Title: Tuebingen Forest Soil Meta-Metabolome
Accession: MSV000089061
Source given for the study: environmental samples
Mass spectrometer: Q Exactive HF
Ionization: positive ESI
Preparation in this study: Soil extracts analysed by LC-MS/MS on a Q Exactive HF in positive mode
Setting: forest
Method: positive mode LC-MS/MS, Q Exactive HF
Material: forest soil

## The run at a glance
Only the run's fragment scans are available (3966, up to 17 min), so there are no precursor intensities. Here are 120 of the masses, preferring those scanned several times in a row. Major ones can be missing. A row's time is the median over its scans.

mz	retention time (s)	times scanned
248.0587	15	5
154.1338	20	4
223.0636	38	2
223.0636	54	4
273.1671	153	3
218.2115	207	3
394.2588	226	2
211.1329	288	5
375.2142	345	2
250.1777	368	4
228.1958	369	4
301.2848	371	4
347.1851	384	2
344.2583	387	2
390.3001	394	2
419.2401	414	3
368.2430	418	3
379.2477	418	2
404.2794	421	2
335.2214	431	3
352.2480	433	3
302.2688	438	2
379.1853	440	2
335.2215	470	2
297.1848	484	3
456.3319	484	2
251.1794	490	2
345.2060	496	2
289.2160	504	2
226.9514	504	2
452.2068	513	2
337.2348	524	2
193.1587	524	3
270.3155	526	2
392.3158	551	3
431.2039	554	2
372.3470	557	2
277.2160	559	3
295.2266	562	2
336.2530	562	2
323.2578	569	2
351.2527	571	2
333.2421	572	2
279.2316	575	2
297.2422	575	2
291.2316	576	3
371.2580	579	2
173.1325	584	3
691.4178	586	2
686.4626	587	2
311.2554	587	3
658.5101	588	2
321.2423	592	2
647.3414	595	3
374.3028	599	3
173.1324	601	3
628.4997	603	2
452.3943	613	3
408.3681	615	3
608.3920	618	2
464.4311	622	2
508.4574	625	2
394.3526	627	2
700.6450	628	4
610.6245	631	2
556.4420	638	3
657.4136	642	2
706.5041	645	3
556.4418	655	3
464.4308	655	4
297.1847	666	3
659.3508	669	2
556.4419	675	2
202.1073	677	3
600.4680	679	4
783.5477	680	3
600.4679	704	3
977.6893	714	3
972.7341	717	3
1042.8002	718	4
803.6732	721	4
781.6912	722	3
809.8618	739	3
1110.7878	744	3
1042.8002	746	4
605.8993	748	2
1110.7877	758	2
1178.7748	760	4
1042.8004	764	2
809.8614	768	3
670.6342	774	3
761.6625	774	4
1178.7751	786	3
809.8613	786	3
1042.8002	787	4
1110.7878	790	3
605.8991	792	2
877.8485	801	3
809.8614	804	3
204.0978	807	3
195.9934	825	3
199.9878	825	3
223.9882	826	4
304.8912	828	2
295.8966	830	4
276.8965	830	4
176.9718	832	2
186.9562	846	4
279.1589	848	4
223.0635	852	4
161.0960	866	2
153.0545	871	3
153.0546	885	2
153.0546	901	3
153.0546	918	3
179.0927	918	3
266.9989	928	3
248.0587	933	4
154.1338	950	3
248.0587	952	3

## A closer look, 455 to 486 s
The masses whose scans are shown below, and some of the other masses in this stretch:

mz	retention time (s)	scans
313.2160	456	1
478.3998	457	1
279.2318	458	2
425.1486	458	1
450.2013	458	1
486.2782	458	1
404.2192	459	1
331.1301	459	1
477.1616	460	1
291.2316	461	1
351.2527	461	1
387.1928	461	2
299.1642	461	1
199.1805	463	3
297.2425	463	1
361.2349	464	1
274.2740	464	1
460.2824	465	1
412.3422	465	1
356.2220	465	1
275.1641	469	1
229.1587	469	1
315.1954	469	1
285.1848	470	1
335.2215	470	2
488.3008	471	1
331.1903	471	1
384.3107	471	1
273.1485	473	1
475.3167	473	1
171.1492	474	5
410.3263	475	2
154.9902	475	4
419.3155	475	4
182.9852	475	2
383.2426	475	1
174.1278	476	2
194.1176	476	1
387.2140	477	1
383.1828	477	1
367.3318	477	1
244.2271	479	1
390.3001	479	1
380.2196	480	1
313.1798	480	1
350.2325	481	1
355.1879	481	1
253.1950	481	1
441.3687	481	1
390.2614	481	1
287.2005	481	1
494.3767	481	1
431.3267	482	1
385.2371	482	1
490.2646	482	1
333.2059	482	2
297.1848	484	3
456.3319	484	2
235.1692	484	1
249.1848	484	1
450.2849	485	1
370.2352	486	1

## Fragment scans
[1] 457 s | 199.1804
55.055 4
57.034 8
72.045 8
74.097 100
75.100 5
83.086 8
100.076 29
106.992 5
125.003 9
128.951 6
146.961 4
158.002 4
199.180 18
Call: Ion C11H23N2O+, likely [M+H]+ of C11H22N2O; structure open. Likely class: Organic carbonic acids and derivatives.
Chance of each structure for C11H22N2O [M+H]+:
- 3-cyclohexyl-1,1-diethylurea, CCN(CC)C(=O)NC1CCCCC1: 0.45
- something else: 0.55
Assigned peaks:
- 199.180: C11H23N2O+ (precursor)
- 100.076: C5H10NO+ loss of C6H13N
- 83.086: C6H11+
- 74.097: C4H12N+
- 72.045: C3H6NO+
- 57.034: C3H5O+
- 55.055: C4H7+

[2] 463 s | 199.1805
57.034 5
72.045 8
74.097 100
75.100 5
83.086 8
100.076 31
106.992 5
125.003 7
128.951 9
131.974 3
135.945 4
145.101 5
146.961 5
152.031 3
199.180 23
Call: Ion C11H23N2O+, likely [M+H]+ of C11H22N2O; structure open. Likely class: Organic carbonic acids and derivatives.
Chance of each structure for C11H22N2O [M+H]+:
- 3-cyclohexyl-1,1-diethylurea, CCN(CC)C(=O)NC1CCCCC1: 0.45
- something else: 0.55
Assigned peaks:
- 199.180: C11H23N2O+ (precursor)
- 100.076: C5H10NO+ loss of C6H13N
- 83.086: C6H11+
- 74.097: C4H12N+
- 72.045: C3H6NO+
- 57.034: C3H5O+

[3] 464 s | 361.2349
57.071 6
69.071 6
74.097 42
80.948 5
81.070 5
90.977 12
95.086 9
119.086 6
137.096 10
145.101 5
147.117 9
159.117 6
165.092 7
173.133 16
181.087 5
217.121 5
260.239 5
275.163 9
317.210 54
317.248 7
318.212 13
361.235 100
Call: Ion formula C20H34NaO4+; adduct and structure open. Another ion of the same compound would help confirm this.
Assigned peaks:
- 361.235: C20H34NaO4+ (precursor)
- 317.210: C18H30NaO3+ loss of C2H4O
- 275.163: C15H24NaO3+ loss of C5H10O
- 181.087: C10H13O3+
- 173.133: C13H17+
- 165.092: C10H13O2+
- 159.117: C12H15+
- 147.117: C11H15+
- 145.101: C11H13+
- 137.096: C9H13O+
- 119.086: C9H11+
- 95.086: C7H11+
- 81.070: C6H9+
- 69.071: C5H9+
- 57.071: C4H9+

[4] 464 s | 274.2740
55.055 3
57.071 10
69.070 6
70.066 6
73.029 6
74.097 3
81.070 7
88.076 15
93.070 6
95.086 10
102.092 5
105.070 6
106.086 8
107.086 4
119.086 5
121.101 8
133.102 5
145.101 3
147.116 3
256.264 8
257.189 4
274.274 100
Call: Ion formula C16H36NO2+; adduct and structure open.
Assigned peaks:
- 274.274: C16H36NO2+ (precursor)
- 256.264: C16H34NO+ loss of H2O
- 121.101: C9H13+
- 107.086: C8H11+
- 95.086: C7H11+
- 93.070: C7H9+
- 81.070: C6H9+
- 73.029: C3H5O2+
- 69.070: C5H9+
- 57.071: C4H9+
- 55.055: C4H7+

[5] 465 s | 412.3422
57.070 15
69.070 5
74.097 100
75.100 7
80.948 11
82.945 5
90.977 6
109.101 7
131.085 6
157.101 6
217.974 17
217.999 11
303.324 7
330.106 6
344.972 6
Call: Ion formula C24H46NO4+; adduct and structure open. This scan alone may not settle the call.
Assigned peaks:
- 157.101: C12H13+
- 131.085: C10H11+
- 109.101: C8H13+
- 69.070: C5H9+
- 57.070: C4H9+

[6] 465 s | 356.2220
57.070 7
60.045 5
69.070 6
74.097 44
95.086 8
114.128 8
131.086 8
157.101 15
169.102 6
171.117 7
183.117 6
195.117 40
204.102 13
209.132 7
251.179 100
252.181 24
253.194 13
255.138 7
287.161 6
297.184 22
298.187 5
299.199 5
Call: Ion formula C22H30NO3+; adduct and structure open.
Assigned peaks:
- 297.184: C20H25O2+ loss of C2H5NO
- 255.138: C17H19O2+
- 251.179: C19H23+
- 209.132: C16H17+
- 204.102: C12H14NO2+
- 195.117: C15H15+
- 183.117: C14H15+
- 171.117: C13H15+
- 169.102: C13H13+
- 157.101: C12H13+
- 131.086: C10H11+
- 114.128: C7H16N+
- 95.086: C7H11+
- 74.097: C4H12N+
- 69.070: C5H9+
- 60.045: C2H6NO+
- 57.070: C4H9+

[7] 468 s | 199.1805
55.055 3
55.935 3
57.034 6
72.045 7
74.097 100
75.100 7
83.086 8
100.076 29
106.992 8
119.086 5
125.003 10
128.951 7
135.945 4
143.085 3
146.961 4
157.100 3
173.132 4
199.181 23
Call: Ion C11H23N2O+, likely [M+H]+ of C11H22N2O; structure open. Likely class: Organic carbonic acids and derivatives.
Chance of each structure for C11H22N2O [M+H]+:
- 3-cyclohexyl-1,1-diethylurea, CCN(CC)C(=O)NC1CCCCC1: 0.45
- something else: 0.55
Assigned peaks:
- 199.181: C11H23N2O+ (precursor)
- 100.076: C5H10NO+ loss of C6H13N
- 83.086: C6H11+
- 74.097: C4H12N+
- 72.045: C3H6NO+
- 57.034: C3H5O+

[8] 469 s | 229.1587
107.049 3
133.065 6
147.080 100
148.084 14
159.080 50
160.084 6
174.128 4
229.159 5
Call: Ion formula C16H21O+; adduct and structure open.
Assigned peaks:
- 229.159: C16H21O+ (precursor)
- 159.080: C11H11O+ loss of C5H10
- 147.080: C10H11O+ loss of C6H10
- 133.065: C9H9O+ loss of C7H12

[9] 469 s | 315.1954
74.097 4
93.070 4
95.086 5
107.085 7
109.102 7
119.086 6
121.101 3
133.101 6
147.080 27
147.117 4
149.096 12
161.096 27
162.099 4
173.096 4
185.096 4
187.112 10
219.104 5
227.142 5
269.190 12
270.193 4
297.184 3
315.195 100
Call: Ion formula C20H27O3+; adduct and structure open.
Assigned peaks:
- 315.195: C20H27O3+ (precursor)
- 269.190: C19H25O+ loss of CH2O2
- 187.112: C13H15O+
- 185.096: C13H13O+
- 173.096: C12H13O+
- 161.096: C11H13O+
- 149.096: C10H13O+
- 147.117: C11H15+
- 147.080: C10H11O+
- 133.101: C10H13+
- 121.101: C9H13+
- 119.086: C9H11+
- 109.102: C8H13+
- 107.085: C8H11+
- 95.086: C7H11+
- 93.070: C7H9+

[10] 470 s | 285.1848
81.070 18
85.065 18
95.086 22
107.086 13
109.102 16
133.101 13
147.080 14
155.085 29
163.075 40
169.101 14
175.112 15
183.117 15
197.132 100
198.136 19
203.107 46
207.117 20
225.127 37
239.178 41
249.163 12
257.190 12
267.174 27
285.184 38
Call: Ion formula C19H25O2+; adduct and structure open.
Assigned peaks:
- 285.184: C19H25O2+ (precursor)
- 267.174: C19H23O+ loss of H2O
- 257.190: C18H25O+ loss of CO
- 249.163: C19H21+ loss of 2 H2O
- 225.127: C16H17O+ loss of C3H8O
- 207.117: C16H15+
- 203.107: C13H15O2+ loss of C6H10
- 197.132: C15H17+ loss of C4H8O2
- 183.117: C14H15+
- 175.112: C12H15O+
- 169.101: C13H13+
- 163.075: C10H11O2+
- 155.085: C12H11+
- 147.080: C10H11O+
- 133.101: C10H13+
- 109.102: C8H13+
- 107.086: C8H11+
- 95.086: C7H11+
- 85.065: C5H9O+
- 81.070: C6H9+

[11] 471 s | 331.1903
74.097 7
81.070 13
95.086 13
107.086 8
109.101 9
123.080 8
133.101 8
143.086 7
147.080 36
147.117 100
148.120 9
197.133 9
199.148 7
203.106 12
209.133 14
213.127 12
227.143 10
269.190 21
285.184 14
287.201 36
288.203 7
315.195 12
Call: Ion C20H27O4+, likely [M+H]+ of C20H26O4; structure open.
Chance of each structure for C20H26O4 [M+H]+:
- 15-Hydroxy-7-oxodehydroabietic acid, CC(C)(O)c1ccc2c(c1)C(=O)CC1C(C)(C(=O)O)CCCC21C: 0.14
- CC(C)c1ccc2c(c1)CCC1C(C)(C(=O)O)CCCC21C(=O)O: 0.03
- something else: 0.83
Assigned peaks:
- 287.201: C19H27O2+ loss of CO2
- 269.190: C19H25O+ loss of CH2O3
- 227.143: C16H19O+
- 213.127: C15H17O+
- 209.133: C16H17+
- 203.106: C13H15O2+
- 199.148: C15H19+
- 197.133: C15H17+
- 147.117: C11H15+
- 147.080: C10H11O+
- 143.086: C11H11+
- 133.101: C10H13+
- 123.080: C8H11O+
- 109.101: C8H13+
- 107.086: C8H11+
- 95.086: C7H11+
- 81.070: C6H9+

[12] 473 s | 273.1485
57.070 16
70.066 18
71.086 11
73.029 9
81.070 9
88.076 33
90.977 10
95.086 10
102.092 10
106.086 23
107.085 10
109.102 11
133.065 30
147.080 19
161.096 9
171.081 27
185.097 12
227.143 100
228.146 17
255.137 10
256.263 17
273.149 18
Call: Losses from the precursor: H2O to 255.137, CH2O2 to 227.143. Small ions: 147.080 C10H11O+, 109.102 C8H13+, 107.085 C8H11+, 106.086 C4H12NO2+, 102.092 C5H12NO+, 95.086 C7H11+, 88.076 C4H10NO+, 81.070 C6H9+, 73.029 C3H5O2+, 71.086 C5H11+, 70.066 C4H8N+, 57.070 C4H9+. Often a marker: 70.066 (proline immonium); isomers are possible.

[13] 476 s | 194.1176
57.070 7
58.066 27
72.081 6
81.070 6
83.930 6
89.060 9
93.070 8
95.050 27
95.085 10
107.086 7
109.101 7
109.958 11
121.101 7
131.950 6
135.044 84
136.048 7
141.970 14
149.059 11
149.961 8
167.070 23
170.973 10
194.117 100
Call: Ion C11H16NO2+, likely [M+H]+ of C11H15NO2; structure open.
Chance of each structure for C11H15NO2 [M+H]+:
- 1,3-Benzodioxolylbutanamine, CCC(N)Cc1ccc2c(c1)OCO2: 0.06
- CNC(C)Cc1cccc(C(=O)O)c1 (in silico): 0.04
- something else: 0.90
Assigned peaks:
- 194.117: C11H16NO2+ (precursor)
- 149.059: C9H9O2+ loss of C2H7N
- 135.044: C8H7O2+ loss of C3H9N
- 121.101: C9H13+ loss of C2H3NO2
- 109.101: C8H13+ loss of C3H3NO2
- 107.086: C8H11+ loss of C3H5NO2
- 95.085: C7H11+ loss of C4H5NO2
- 95.050: C6H7O+ loss of C5H9NO
- 93.070: C7H9+
- 81.070: C6H9+
- 72.081: C4H10N+
- 58.066: C3H8N+
- 57.070: C4H9+

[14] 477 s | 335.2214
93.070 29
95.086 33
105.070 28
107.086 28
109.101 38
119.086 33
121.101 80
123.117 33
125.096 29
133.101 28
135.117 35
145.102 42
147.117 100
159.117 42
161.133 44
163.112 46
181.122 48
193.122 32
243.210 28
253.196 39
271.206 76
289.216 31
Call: Ion C20H31O4+, likely [M+H]+ of C20H30O4; structure open.
Chance of each structure for C20H30O4 [M+H]+:
- C=CC1(C)CC(O)C2(CCC3C(C)(C(=O)O)CCCC3(C)C2=O)C1: 0.13
- CC1(C(=O)O)CCCC2(C)C3CCC4CC3(CCC12)CC4C(=O)O: 0.06
- CC(C)C1=CC23CCC4C(C)(C(=O)O)CCCC4(C)C2CC1OO3: 0.05
- CC1C(=O)C23CCC4C(C)(C(=O)O)CCCC4(C)C2(O)CCC1C3: 0.04
- Agathic acid, C=C1CCC2C(C)(C(=O)O)CCCC2(C)C1CCC(C)=CC(=O)O: 0.03
- something else: 0.69
Assigned peaks:
- 289.216: C19H29O2+ loss of CH2O2
- 271.206: C19H27O+ loss of CH2O2 + H2O
- 253.196: C19H25+
- 193.122: C12H17O2+
- 181.122: C11H17O2+
- 163.112: C11H15O+
- 161.133: C12H17+
- 159.117: C12H15+
- 147.117: C11H15+
- 145.102: C11H13+
- 135.117: C10H15+
- 133.101: C10H13+
- 125.096: C8H13O+
- 123.117: C9H15+
- 121.101: C9H13+
- 119.086: C9H11+
- 109.101: C8H13+
- 107.086: C8H11+
- 105.070: C8H9+
- 95.086: C7H11+
- 93.070: C7H9+

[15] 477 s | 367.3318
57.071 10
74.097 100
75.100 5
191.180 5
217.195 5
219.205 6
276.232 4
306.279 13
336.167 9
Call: Ion formula C22H43N2O2+; adduct and structure open.
Assigned peaks:
- 306.279: C20H36NO+ loss of C2H7NO
- 191.180: C14H23+
- 74.097: C4H12N+
- 57.071: C4H9+

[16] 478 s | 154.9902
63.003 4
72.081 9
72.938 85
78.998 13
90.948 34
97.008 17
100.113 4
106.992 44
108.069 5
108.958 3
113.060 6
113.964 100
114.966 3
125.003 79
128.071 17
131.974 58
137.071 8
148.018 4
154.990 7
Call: Probably not a sample metabolite as such: iron adduct ion, FeC4H7N2O+.

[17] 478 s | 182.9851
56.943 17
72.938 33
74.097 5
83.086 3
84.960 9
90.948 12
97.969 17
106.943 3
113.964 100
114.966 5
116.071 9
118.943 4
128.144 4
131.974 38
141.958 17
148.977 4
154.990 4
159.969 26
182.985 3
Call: Reads as inorganic or metal-containing ion.

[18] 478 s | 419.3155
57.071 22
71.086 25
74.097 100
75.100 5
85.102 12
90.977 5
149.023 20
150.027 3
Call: Ion formula C26H43O4+; adduct and structure open. Much of the strong signal is not assigned to this ion.

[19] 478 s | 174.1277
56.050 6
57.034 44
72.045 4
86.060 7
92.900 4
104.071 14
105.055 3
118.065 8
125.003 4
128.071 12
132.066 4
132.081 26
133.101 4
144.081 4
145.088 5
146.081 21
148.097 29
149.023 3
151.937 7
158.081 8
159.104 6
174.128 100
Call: Ion formula probably C12H16N+.

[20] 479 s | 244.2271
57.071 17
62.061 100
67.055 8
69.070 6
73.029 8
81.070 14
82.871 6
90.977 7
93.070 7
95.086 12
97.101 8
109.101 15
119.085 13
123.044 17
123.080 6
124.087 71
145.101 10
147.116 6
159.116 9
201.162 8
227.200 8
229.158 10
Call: NAE 12:0, C14H29NO2, [M+H]+; N-acylethanolamine by its class-specific fragments.
Assigned peaks:
- 123.080: C8H11O+
- 119.085: C9H11+
- 109.101: C8H13+
- 97.101: C7H13+
- 95.086: C7H11+
- 93.070: C7H9+
- 81.070: C6H9+
- 73.029: C3H5O2+
- 69.070: C5H9+
- 67.055: C5H7+
- 62.061: C2H8NO+
- 57.071: C4H9+

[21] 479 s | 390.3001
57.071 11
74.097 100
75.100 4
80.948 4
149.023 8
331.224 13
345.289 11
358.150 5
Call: Ion formula C24H40NO3+; adduct and structure open.
Assigned peaks:
- 149.023: C8H5O3+
- 74.097: C4H12N+
- 57.071: C4H9+

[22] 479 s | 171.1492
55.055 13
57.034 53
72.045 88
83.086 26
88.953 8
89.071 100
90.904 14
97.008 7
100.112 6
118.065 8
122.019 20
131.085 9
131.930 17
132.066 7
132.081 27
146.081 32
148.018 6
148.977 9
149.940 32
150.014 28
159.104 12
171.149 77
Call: Ion C9H19N2O+, likely [M+H]+ of C9H18N2O; structure open.
Assigned peaks:
- 171.149: C9H19N2O+ (precursor)
- 100.112: C6H14N+ loss of C3H5NO
- 89.071: C3H9N2O+ loss of C6H10
- 83.086: C6H11+ loss of C3H8N2O
- 72.045: C3H6NO+ loss of C6H13N
- 57.034: C3H5O+
- 55.055: C4H7+

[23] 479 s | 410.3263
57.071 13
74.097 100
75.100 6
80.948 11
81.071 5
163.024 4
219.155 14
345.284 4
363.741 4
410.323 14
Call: Ion formula probably C24H44NO4+.
Assigned peaks:
- 410.323: C24H44NO4+ (precursor)
- 81.071: C6H9+
- 74.097: C4H12N+
- 57.071: C4H9+

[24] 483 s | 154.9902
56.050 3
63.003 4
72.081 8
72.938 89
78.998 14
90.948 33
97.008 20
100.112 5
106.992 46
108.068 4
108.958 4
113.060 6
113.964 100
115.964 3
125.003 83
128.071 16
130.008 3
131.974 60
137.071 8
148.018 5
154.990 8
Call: Probably not a sample metabolite as such: iron adduct ion, FeC4H7N2O+.

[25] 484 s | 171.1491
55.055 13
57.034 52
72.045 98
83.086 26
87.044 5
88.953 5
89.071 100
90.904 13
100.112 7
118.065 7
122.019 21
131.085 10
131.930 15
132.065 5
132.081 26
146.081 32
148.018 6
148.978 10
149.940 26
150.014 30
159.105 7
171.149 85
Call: Ion C9H19N2O+, likely [M+H]+ of C9H18N2O; structure open.
Assigned peaks:
- 171.149: C9H19N2O+ (precursor)
- 100.112: C6H14N+ loss of C3H5NO
- 89.071: C3H9N2O+ loss of C6H10
- 83.086: C6H11+ loss of C3H8N2O
- 72.045: C3H6NO+ loss of C6H13N
- 57.034: C3H5O+
- 55.055: C4H7+

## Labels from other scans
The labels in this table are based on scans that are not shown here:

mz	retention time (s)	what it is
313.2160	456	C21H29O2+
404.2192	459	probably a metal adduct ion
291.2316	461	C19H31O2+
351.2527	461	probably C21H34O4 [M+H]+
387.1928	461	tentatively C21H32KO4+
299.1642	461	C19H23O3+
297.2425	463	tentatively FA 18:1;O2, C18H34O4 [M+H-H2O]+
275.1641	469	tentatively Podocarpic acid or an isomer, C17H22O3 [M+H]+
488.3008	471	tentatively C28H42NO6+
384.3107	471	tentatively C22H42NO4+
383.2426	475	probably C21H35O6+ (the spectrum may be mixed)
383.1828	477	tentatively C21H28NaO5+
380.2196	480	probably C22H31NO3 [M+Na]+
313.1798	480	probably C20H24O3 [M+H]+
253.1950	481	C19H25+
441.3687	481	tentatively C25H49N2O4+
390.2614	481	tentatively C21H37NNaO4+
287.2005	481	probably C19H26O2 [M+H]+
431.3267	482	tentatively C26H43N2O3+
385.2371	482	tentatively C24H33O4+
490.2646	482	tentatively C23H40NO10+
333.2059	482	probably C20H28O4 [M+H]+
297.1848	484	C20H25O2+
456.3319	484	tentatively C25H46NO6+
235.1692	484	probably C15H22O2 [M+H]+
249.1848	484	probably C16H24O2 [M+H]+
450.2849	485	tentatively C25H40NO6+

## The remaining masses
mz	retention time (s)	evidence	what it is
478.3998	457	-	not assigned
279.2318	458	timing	probably [M+H-2H2O]+ of the molecule that gives 297.2425 (tentatively FA 18:1;O2)
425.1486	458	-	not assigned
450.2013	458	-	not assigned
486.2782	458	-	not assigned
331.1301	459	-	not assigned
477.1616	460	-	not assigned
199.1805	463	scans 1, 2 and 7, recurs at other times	probably C11H22N2O [M+H]+ (perhaps background, or a peak's tail)
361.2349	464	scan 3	probably C20H34NaO4+
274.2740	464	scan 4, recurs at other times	C16H36NO2+ (perhaps background, or a peak's tail)
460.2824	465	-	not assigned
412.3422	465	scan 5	probably C24H46NO4+
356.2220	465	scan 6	C22H30NO3+
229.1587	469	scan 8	C16H21O+
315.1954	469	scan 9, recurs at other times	C20H27O3+ (perhaps background, or a peak's tail)
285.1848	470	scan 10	C19H25O2+
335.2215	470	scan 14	probably C20H30O4 [M+H]+
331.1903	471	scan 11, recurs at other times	probably C20H26O4 [M+H]+ (perhaps background, or a peak's tail)
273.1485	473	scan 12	not assigned
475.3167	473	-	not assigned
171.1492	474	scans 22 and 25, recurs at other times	probably C9H18N2O [M+H]+ (perhaps background, or a peak's tail)
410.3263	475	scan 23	tentatively C24H44NO4+
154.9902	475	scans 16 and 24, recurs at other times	probably an iron adduct ion (perhaps background, or a peak's tail)
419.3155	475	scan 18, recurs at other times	probably C26H43O4+ (the spectrum may be mixed) (perhaps background, or a peak's tail)
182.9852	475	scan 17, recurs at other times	probably an inorganic or metal-containing ion (perhaps background, or a peak's tail)
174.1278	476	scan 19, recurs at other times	tentatively C12H16N+ (perhaps background, or a peak's tail)
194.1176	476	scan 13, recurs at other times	probably C11H15NO2 [M+H]+ (perhaps background, or a peak's tail)
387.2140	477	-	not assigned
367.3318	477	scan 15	C22H43N2O2+
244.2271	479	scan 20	NAE 12:0, C14H29NO2 [M+H]+
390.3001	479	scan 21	C24H40NO3+
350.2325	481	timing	probably [M+NH4]+ of the molecule that gives 333.2059 (C20H28O4)
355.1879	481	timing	probably [M+Na]+ of the molecule that gives 333.2059 (C20H28O4)
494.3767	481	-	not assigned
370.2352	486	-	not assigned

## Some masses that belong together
- At 463 s, 2 masses probably come from one molecule, tentatively FA 18:1;O2 (C18H34O4): 297.2425 [M+H-H2O]+ and 279.2318 [M+H-2H2O]+.
- At 482 s, 3 masses probably come from one molecule, C20H28O4: 333.2059 [M+H]+, 355.1879 [M+Na]+ and 350.2325 [M+NH4]+.